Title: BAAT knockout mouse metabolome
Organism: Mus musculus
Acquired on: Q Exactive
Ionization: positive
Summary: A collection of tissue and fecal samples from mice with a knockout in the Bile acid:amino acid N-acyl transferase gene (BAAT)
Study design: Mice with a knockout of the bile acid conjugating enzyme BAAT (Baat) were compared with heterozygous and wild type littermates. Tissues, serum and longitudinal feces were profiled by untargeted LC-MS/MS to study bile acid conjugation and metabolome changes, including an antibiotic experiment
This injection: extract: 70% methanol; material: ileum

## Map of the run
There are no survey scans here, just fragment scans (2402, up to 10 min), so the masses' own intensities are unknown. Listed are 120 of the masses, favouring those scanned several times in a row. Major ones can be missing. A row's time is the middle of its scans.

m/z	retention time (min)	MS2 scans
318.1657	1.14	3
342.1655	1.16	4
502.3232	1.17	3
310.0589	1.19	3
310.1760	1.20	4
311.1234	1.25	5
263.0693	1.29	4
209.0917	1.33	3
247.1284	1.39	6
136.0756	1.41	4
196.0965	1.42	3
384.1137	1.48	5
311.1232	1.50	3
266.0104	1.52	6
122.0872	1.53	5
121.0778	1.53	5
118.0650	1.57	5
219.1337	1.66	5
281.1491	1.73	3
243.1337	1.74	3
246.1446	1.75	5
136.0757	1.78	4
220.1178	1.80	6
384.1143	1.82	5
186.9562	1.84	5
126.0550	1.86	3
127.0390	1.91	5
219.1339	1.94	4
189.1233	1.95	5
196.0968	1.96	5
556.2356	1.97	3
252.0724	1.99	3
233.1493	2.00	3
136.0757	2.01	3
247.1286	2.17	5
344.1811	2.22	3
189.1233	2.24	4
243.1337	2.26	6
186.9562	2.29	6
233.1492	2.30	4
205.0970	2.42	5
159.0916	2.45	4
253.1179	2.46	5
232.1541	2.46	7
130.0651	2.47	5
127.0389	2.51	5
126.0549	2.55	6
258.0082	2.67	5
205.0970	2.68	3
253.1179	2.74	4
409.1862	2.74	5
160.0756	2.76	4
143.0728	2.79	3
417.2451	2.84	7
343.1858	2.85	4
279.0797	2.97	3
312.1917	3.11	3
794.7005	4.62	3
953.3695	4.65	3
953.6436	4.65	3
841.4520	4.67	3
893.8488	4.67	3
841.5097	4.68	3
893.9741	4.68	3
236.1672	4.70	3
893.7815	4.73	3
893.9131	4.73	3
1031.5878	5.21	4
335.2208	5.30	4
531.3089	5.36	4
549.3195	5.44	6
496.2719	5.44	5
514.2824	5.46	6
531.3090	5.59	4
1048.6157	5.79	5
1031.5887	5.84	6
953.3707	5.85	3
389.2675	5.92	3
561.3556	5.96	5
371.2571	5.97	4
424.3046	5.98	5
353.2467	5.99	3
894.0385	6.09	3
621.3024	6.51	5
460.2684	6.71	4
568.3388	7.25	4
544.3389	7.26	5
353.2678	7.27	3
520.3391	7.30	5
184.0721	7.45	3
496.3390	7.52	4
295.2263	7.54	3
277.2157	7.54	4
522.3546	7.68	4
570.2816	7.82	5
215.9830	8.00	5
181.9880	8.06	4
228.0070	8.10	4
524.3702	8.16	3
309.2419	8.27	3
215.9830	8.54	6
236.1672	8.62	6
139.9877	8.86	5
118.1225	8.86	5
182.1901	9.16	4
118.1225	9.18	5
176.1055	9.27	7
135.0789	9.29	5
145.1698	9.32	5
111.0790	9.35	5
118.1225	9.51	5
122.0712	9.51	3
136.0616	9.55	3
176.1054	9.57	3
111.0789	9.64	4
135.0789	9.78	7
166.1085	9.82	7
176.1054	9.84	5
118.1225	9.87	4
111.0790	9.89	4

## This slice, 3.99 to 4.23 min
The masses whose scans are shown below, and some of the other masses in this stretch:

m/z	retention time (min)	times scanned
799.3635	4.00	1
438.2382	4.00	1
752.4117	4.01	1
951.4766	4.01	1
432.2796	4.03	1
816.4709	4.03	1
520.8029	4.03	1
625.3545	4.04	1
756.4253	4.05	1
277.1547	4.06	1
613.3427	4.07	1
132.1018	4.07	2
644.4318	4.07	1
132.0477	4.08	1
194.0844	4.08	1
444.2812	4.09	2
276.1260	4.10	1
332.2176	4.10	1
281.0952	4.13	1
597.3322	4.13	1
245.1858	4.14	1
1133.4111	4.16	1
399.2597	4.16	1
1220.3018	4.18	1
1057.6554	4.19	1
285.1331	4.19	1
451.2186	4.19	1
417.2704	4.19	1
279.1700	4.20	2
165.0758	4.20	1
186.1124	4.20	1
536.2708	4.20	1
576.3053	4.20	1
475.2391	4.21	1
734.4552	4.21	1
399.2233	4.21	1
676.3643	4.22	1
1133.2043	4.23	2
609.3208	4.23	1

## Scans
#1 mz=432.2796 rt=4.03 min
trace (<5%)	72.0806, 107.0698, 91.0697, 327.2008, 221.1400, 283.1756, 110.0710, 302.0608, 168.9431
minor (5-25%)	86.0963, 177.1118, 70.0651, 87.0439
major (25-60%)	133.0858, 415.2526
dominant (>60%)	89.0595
[M+NH4]+ of C18H38O10, probably Nonaethylene glycol, OCCOCCOCCOCCOCCOCCOCCOCCOCCO. Estimated probability 0.86. Class: Organooxygen compounds.
Peaks: 87.0439 C4H7O2+; 89.0595 C4H9O2+ (piece *CCOCCO); 107.0698 C4H11O3+ (piece *OCCOCCO); 133.0858 C6H13O3+ (piece *CCOCCOCCO); 177.1118 C8H17O4+ (piece *CCOCCOCCOCCO); 415.2526 C18H39O10+
Structure candidates for C18H38O10 [M+NH4]+, most likely first: Nonaethylene glycol, OCCOCCOCCOCCOCCOCCOCCOCCOCCO 0.86; not listed 0.14

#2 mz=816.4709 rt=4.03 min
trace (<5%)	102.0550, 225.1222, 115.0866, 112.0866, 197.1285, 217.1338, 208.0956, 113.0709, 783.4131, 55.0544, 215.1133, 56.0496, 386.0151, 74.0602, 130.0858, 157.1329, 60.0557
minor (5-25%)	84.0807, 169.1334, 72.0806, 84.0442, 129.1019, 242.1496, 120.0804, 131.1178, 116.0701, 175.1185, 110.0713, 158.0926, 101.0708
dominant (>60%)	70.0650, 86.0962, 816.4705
Ion formula probably C38H62N11O9+. Estimated probability 0.69.
Peaks: 70.0650 C4H8N+; 72.0806 C4H10N+; 84.0442 C4H6NO+; 84.0807 C5H10N+; 86.0962 C5H12N+; 101.0708 C4H9N2O+; 102.0550 C4H8NO2+; 110.0713 C5H8N3+; 112.0866 C5H10N3+; 115.0866 C5H11N2O+; 116.0701 C5H10NO2+; 120.0804 C8H10N+; 129.1019 C6H13N2O+; 131.1178 C6H15N2O+; 158.0926 C6H12N3O2+; 169.1334 C9H17N2O+; 175.1185 C6H15N4O2+; 197.1285 C10H17N2O2+; 225.1222 C11H17N2O3+; 242.1496 C11H20N3O3+; 816.4705 C38H62N11O9+ precursor

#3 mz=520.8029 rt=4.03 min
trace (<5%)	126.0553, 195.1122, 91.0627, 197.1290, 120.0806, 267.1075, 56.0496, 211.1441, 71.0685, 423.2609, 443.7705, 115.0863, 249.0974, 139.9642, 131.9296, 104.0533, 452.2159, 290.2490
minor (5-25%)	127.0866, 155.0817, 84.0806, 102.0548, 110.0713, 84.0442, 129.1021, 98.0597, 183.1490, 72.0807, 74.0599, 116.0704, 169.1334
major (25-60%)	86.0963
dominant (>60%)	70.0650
Low-mass fragments fit 169.1334 C9H17N2O+, 155.0817 C7H11N2O2+, 129.1021 C6H13N2O+, 127.0866 C6H11N2O+, 116.0704 C5H10NO2+, 110.0713 C5H8N3+, 102.0548 C4H8NO2+, 98.0597 C5H8NO+, 86.0963 C5H12N+, 84.0806 C5H10N+, 84.0442 C4H6NO+, 74.0599 C3H8NO+, 72.0807 C4H10N+, 70.0650 C4H8N+. Often a marker: 86.0963 (leucine or isoleucine immonium), 70.0650 (proline immonium); isomers are possible.

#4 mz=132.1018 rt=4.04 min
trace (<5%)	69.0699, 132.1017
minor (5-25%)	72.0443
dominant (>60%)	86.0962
Ion C6H14NO2+, likely [M+H]+ of C6H13NO2; structure open. Estimated probability 0.97.
Peaks: 72.0443 C3H6NO+; 86.0962 C5H12N+; 132.1017 C6H14NO2+ precursor
Structure candidates for C6H13NO2 [M+H]+, most likely first: Leucine, CC(C)CC(N)C(=O)O 0.32; Norleucine, CCCCC(N)C(=O)O 0.09; Isoleucine, CCC(C)C(N)C(=O)O 0.03; not listed 0.56

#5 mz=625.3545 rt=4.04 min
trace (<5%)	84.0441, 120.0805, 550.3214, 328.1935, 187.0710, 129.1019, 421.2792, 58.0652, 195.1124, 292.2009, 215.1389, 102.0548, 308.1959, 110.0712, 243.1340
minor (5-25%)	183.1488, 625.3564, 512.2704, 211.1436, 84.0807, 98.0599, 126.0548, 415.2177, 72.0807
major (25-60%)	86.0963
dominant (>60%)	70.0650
Ion C29H49N6O9+, likely [M+H]+ of C29H48N6O9; structure open. Estimated probability 0.89.
Peaks: 70.0650 C4H8N+; 72.0807 C4H10N+; 84.0441 C4H6NO+; 84.0807 C5H10N+; 86.0963 C5H12N+; 98.0599 C5H8NO+; 120.0805 C8H10N+; 126.0548 C6H8NO2+; 183.1488 C10H19N2O+; 211.1436 C11H19N2O2+; 415.2177 C18H31N4O7+; 512.2704 C23H38N5O8+; 550.3214 C27H44N5O7+; 625.3564 C29H49N6O9+ precursor

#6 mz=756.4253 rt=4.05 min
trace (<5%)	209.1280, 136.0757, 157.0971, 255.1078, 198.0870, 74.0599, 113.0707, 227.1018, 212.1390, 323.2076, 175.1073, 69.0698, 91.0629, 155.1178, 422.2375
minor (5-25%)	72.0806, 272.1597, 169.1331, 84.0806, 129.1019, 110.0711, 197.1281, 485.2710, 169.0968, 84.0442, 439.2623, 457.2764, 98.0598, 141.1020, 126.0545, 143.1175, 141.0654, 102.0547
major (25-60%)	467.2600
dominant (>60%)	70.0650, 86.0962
Candidate ion formulas, none certain: C37H62N3O13+ 0.30. Low-mass fragments fit 169.1331 C9H17N2O+, 169.0968 C8H13N2O2+, 143.1175 C7H15N2O+, 141.1020 C7H13N2O+, 141.0654 C6H9N2O2+, 129.1019 C6H13N2O+, 126.0545 C6H8NO2+, 110.0711 C5H8N3+, 102.0547 C4H8NO2+, 98.0598 C5H8NO+, 86.0962 C5H12N+, 84.0806 C5H10N+, 84.0442 C4H6NO+, 72.0806 C4H10N+, 70.0650 C4H8N+. Often a marker: 86.0962 (leucine or isoleucine immonium), 70.0650 (proline immonium); isomers are possible.

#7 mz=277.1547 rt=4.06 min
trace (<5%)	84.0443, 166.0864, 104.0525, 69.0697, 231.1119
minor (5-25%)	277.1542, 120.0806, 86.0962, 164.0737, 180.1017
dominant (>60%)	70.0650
[M+H]+ of C15H20N2O3; probably COC(=O)C(Cc1ccccc1)NC(=O)C1CCCN1 or a near isomer. Estimated probability 0.75.
Peaks: 70.0650 C4H8N+; 84.0443 C4H6NO+; 86.0962 C5H12N+; 120.0806 C8H10N+; 180.1017 C10H14NO2+; 277.1542 C15H21N2O3+ precursor

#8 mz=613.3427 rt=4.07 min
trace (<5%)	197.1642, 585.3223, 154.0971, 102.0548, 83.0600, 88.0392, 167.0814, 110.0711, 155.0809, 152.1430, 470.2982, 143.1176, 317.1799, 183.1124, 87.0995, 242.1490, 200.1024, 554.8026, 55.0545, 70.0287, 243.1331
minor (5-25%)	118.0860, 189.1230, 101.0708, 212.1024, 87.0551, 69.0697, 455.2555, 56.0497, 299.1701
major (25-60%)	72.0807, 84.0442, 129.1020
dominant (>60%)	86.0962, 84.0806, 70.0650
Candidate ion formulas, none certain: C29H49N4O10+ 0.26. Low-mass fragments fit 129.1020 C6H13N2O+, 118.0860 C5H12NO2+, 101.0708 C4H9N2O+, 87.0551 C3H7N2O+, 86.0962 C5H12N+, 84.0806 C5H10N+, 84.0442 C4H6NO+, 72.0807 C4H10N+, 70.0650 C4H8N+, 69.0697 C5H9+, 56.0497 C3H6N+. Often a marker: 86.0962 (leucine or isoleucine immonium), 84.0806 (lysine or pipecolate immonium), 84.0442 (glutamate or glutamine fragment); isomers are possible.

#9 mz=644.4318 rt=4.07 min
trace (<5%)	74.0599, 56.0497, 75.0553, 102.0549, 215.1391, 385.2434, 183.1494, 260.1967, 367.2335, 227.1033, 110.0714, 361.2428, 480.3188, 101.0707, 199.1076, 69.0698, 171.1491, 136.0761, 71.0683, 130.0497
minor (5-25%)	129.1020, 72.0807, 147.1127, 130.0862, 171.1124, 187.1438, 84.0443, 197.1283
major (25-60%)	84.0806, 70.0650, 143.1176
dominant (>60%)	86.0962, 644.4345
Ion C30H58N7O8+, likely [M+H]+ of C30H57N7O8; structure open. Estimated probability 0.95.
Peaks: 56.0497 C3H6N+; 70.0650 C4H8N+; 72.0807 C4H10N+; 74.0599 C3H8NO+; 75.0553 C2H7N2O+; 84.0443 C4H6NO+; 84.0806 C5H10N+; 86.0962 C5H12N+; 129.1020 C6H13N2O+; 130.0862 C6H12NO2+; 143.1176 C7H15N2O+; 147.1127 C6H15N2O2+; 171.1124 C8H15N2O2+; 187.1438 C9H19N2O2+; 197.1283 C10H17N2O2+; 644.4345 C30H58N7O8+ precursor

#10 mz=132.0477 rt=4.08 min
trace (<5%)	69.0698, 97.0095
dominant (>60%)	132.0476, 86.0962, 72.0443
Low-mass fragments fit 72.0443 C3H6NO+.

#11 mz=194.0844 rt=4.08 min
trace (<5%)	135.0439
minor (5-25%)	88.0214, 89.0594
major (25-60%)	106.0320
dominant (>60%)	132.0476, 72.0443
Ion C7H16NO3S+, likely [M+H]+ of C7H15NO3S; structure open. Estimated probability 0.94.
Peaks: 72.0443 C3H6NO+; 88.0214 C3H6NS+; 89.0594 C4H9O2+; 106.0320 C3H8NOS+; 132.0476 C5H10NOS+
Structure candidates for C7H15NO3S [M+H]+, most likely first: CN(C)C(=S)OCCOCCO (in silico) 0.10; CC(OCCO)SC(=O)N(C)C (in silico) 0.03; not listed 0.87

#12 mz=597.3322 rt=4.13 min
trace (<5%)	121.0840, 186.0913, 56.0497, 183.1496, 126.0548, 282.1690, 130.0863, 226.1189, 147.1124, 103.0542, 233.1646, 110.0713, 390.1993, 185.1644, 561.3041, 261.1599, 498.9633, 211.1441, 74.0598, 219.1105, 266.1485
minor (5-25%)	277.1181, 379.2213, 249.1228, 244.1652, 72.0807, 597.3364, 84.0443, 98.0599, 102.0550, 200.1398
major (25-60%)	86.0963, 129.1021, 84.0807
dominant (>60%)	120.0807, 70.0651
Candidate ion formulas, none certain: C37H45N2O5+ 0.10. Low-mass fragments fit 129.1021 C6H13N2O+, 120.0807 C8H10N+, 102.0550 C4H8NO2+, 98.0599 C5H8NO+, 86.0963 C5H12N+, 84.0807 C5H10N+, 84.0443 C4H6NO+, 72.0807 C4H10N+, 70.0651 C4H8N+. Often a marker: 120.0807 (phenylalanine immonium), 86.0963 (leucine or isoleucine immonium), 84.0807 (lysine or pipecolate immonium); isomers are possible.

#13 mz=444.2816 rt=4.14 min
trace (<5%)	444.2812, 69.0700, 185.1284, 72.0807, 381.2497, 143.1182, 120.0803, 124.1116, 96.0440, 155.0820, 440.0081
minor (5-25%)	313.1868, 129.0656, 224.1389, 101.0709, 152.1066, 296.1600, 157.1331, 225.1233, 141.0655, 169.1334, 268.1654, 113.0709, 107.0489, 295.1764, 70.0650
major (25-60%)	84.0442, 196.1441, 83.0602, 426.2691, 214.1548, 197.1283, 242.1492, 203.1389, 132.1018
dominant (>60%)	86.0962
Ion C20H38N5O6+, likely [M+H]+ of C20H37N5O6; structure open. Estimated probability 0.90.
Peaks: 70.0650 C4H8N+; 83.0602 C4H7N2+; 84.0442 C4H6NO+; 86.0962 C5H12N+; 101.0709 C4H9N2O+; 107.0489 C7H7O+; 113.0709 C5H9N2O+; 129.0656 C5H9N2O2+; 132.1018 C6H14NO2+; 141.0655 C6H9N2O2+; 152.1066 C9H14NO+; 157.1331 C8H17N2O+; 169.1334 C9H17N2O+; 196.1441 C10H18N3O+; 197.1283 C10H17N2O2+; 203.1389 C9H19N2O3+; 214.1548 C10H20N3O2+; 224.1389 C11H18N3O2+; 225.1233 C11H17N2O3+; 242.1492 C11H20N3O3+; 268.1654 C13H22N3O3+; 295.1764 C14H23N4O3+; 296.1600 C14H22N3O4+; 313.1868 C14H25N4O4+; 426.2691 C20H36N5O5+; 444.2812 C20H38N5O6+ precursor

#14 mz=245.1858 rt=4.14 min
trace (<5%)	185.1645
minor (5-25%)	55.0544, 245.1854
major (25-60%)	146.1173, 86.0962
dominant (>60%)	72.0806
Ion C12H25N2O3+, likely [M+H]+ of C12H24N2O3; structure open. Estimated probability 1.00.
Peaks: 55.0544 C4H7+; 72.0806 C4H10N+; 86.0962 C5H12N+; 146.1173 C7H16NO2+; 245.1854 C12H25N2O3+ precursor

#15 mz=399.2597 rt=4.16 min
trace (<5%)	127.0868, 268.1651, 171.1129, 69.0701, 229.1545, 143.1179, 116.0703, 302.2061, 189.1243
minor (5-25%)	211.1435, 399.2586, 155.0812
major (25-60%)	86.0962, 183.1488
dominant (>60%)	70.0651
Level 3: related to the [M+H]+ ion of diprotin A, CCC(C)C(N)C(=O)N1CCCC1C(=O)NC(C(=O)O)C(C)CC, with +C2H3NO (+57.0215 Da). That gives C19H34N4O5 ([M+H]+). The link is tentative.
Peaks: 69.0701 C5H9+; 70.0651 C4H8N+; 86.0962 C5H12N+; 116.0703 C5H10NO2+; 127.0868 C6H11N2O+; 143.1179 C7H15N2O+; 155.0812 C7H11N2O2+; 183.1488 C10H19N2O+; 211.1435 C11H19N2O2+; 229.1545 C11H21N2O3+; 268.1651 C13H22N3O3+; 399.2586 C19H35N4O5+ precursor

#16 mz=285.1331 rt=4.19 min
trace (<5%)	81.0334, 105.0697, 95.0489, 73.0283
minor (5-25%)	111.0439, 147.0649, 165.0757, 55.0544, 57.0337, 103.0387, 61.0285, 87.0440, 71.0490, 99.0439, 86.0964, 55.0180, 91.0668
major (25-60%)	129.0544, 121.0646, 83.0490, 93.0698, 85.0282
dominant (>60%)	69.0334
Ion C14H21O6+, likely [M+H]+ of C14H20O6; structure open. Estimated probability 0.99.
Peaks: 55.0180 C3H3O+; 55.0544 C4H7+; 57.0337 C3H5O+; 61.0285 C2H5O2+; 69.0334 C4H5O+; 71.0490 C4H7O+; 81.0334 C5H5O+; 83.0490 C5H7O+; 85.0282 C4H5O2+; 87.0440 C4H7O2+; 93.0698 C7H9+; 99.0439 C5H7O2+; 103.0387 C4H7O3+; 111.0439 C6H7O2+; 121.0646 C8H9O+; 129.0544 C6H9O3+; 147.0649 C6H11O4+; 165.0757 C6H13O5+
Structure candidates for C14H20O6 [M+H]+, most likely first: Cc1ccc(C2OCC(O)C(C(O)C(O)CO)O2)cc1 0.11; Cc1ccc(C2OC(CO)C(O)C(C(O)CO)O2)cc1 0.09; OCC(O)C1OCc2ccccc2COC1C(O)CO 0.06; not listed 0.74

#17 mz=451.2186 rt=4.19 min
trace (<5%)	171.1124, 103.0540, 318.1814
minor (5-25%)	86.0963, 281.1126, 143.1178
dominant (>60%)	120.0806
Ion C21H31N4O7+, likely [M+H]+ of C21H30N4O7; structure open. Estimated probability 0.99.
Peaks: 86.0963 C5H12N+; 120.0806 C8H10N+; 143.1178 C7H15N2O+; 171.1124 C8H15N2O2+; 281.1126 C13H17N2O5+

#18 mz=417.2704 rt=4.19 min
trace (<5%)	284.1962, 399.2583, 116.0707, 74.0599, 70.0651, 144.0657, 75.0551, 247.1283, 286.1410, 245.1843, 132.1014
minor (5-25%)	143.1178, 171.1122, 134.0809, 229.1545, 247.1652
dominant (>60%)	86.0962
Ion C19H37N4O6+, likely [M+H]+ of C19H36N4O6; structure open. Estimated probability 0.98.
Peaks: 86.0962 C5H12N+; 116.0707 C5H10NO2+; 134.0809 C5H12NO3+; 143.1178 C7H15N2O+; 171.1122 C8H15N2O2+; 229.1545 C11H21N2O3+; 247.1652 C11H23N2O4+; 284.1962 C14H26N3O3+; 399.2583 C19H35N4O5+

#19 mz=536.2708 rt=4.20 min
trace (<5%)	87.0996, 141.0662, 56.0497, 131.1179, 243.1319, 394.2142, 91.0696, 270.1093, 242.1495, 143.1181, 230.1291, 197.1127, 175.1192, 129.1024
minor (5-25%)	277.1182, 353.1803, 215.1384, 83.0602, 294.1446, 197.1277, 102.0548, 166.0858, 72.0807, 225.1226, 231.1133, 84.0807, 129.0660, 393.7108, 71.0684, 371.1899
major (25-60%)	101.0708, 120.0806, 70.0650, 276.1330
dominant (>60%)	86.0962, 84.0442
Ion C25H38N5O8+, likely [M+H]+ of C25H37N5O8; structure open. Estimated probability 0.91.
Peaks: 56.0497 C3H6N+; 70.0650 C4H8N+; 72.0807 C4H10N+; 83.0602 C4H7N2+; 84.0442 C4H6NO+; 84.0807 C5H10N+; 86.0962 C5H12N+; 101.0708 C4H9N2O+; 102.0548 C4H8NO2+; 120.0806 C8H10N+; 129.0660 C5H9N2O2+; 141.0662 C6H9N2O2+; 166.0858 C9H12NO2+; 197.1277 C10H17N2O2+; 215.1384 C10H19N2O3+; 225.1226 C11H17N2O3+; 231.1133 C13H15N2O2+; 276.1330 C14H18N3O3+; 277.1182 C14H17N2O4+; 294.1446 C14H20N3O4+; 353.1803 C16H25N4O5+
Structure candidates for C25H37N5O8 [M+H]+, most likely first: CC(C)CC(NC(=O)C(N)CCC(=O)O)C(=O)NC(CCC(N)=O)C(=O)NC(Cc1ccccc1)C(=O)O (in silico) 0.15; not listed 0.85

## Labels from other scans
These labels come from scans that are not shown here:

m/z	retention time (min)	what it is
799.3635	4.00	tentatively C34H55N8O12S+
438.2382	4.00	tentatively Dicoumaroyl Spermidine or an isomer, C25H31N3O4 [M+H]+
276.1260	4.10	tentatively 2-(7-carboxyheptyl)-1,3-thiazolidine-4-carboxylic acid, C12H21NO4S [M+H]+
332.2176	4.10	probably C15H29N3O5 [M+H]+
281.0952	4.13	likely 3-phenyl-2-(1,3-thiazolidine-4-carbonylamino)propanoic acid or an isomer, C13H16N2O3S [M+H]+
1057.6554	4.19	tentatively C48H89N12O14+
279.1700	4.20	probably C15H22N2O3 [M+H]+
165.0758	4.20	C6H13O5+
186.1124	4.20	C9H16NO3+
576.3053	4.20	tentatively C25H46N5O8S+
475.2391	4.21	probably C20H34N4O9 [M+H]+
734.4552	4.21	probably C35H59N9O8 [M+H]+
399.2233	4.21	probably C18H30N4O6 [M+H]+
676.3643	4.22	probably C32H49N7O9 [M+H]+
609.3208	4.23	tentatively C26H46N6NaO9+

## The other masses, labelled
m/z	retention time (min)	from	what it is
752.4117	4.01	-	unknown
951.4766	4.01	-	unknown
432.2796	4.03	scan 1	likely Nonaethylene glycol, C18H38O10 [M+NH4]+, usually a lab contaminant
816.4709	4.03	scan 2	tentatively C38H62N11O9+
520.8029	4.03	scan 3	unknown
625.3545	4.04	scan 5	probably C29H48N6O9 [M+H]+
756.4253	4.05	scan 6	unknown
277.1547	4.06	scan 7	likely COC(=O)C(Cc1ccccc1)NC(=O)C1CCCN1 or an isomer, C15H20N2O3 [M+H]+
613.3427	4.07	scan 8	unknown
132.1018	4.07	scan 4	probably C6H13NO2 [M+H]+
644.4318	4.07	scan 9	probably C30H57N7O8 [M+H]+
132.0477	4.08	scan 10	unknown
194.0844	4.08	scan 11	probably C7H15NO3S [M+H]+
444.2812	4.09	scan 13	probably C20H37N5O6 [M+H]+
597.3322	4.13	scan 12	unknown
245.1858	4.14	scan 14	probably C12H24N2O3 [M+H]+
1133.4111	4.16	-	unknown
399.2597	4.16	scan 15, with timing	probably [M+H-H2O]+ of the molecule that gives 417.2704 (C19H36N4O6)
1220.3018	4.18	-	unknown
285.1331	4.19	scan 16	probably C14H20O6 [M+H]+
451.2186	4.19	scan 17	probably C21H30N4O7 [M+H]+
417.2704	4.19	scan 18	probably C19H36N4O6 [M+H]+
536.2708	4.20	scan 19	probably C25H37N5O8 [M+H]+
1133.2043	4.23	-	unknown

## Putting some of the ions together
- At 4.19 min, 2 masses probably come from one molecule, C19H36N4O6: 417.2704 [M+H]+ and 399.2597 [M+H-H2O]+.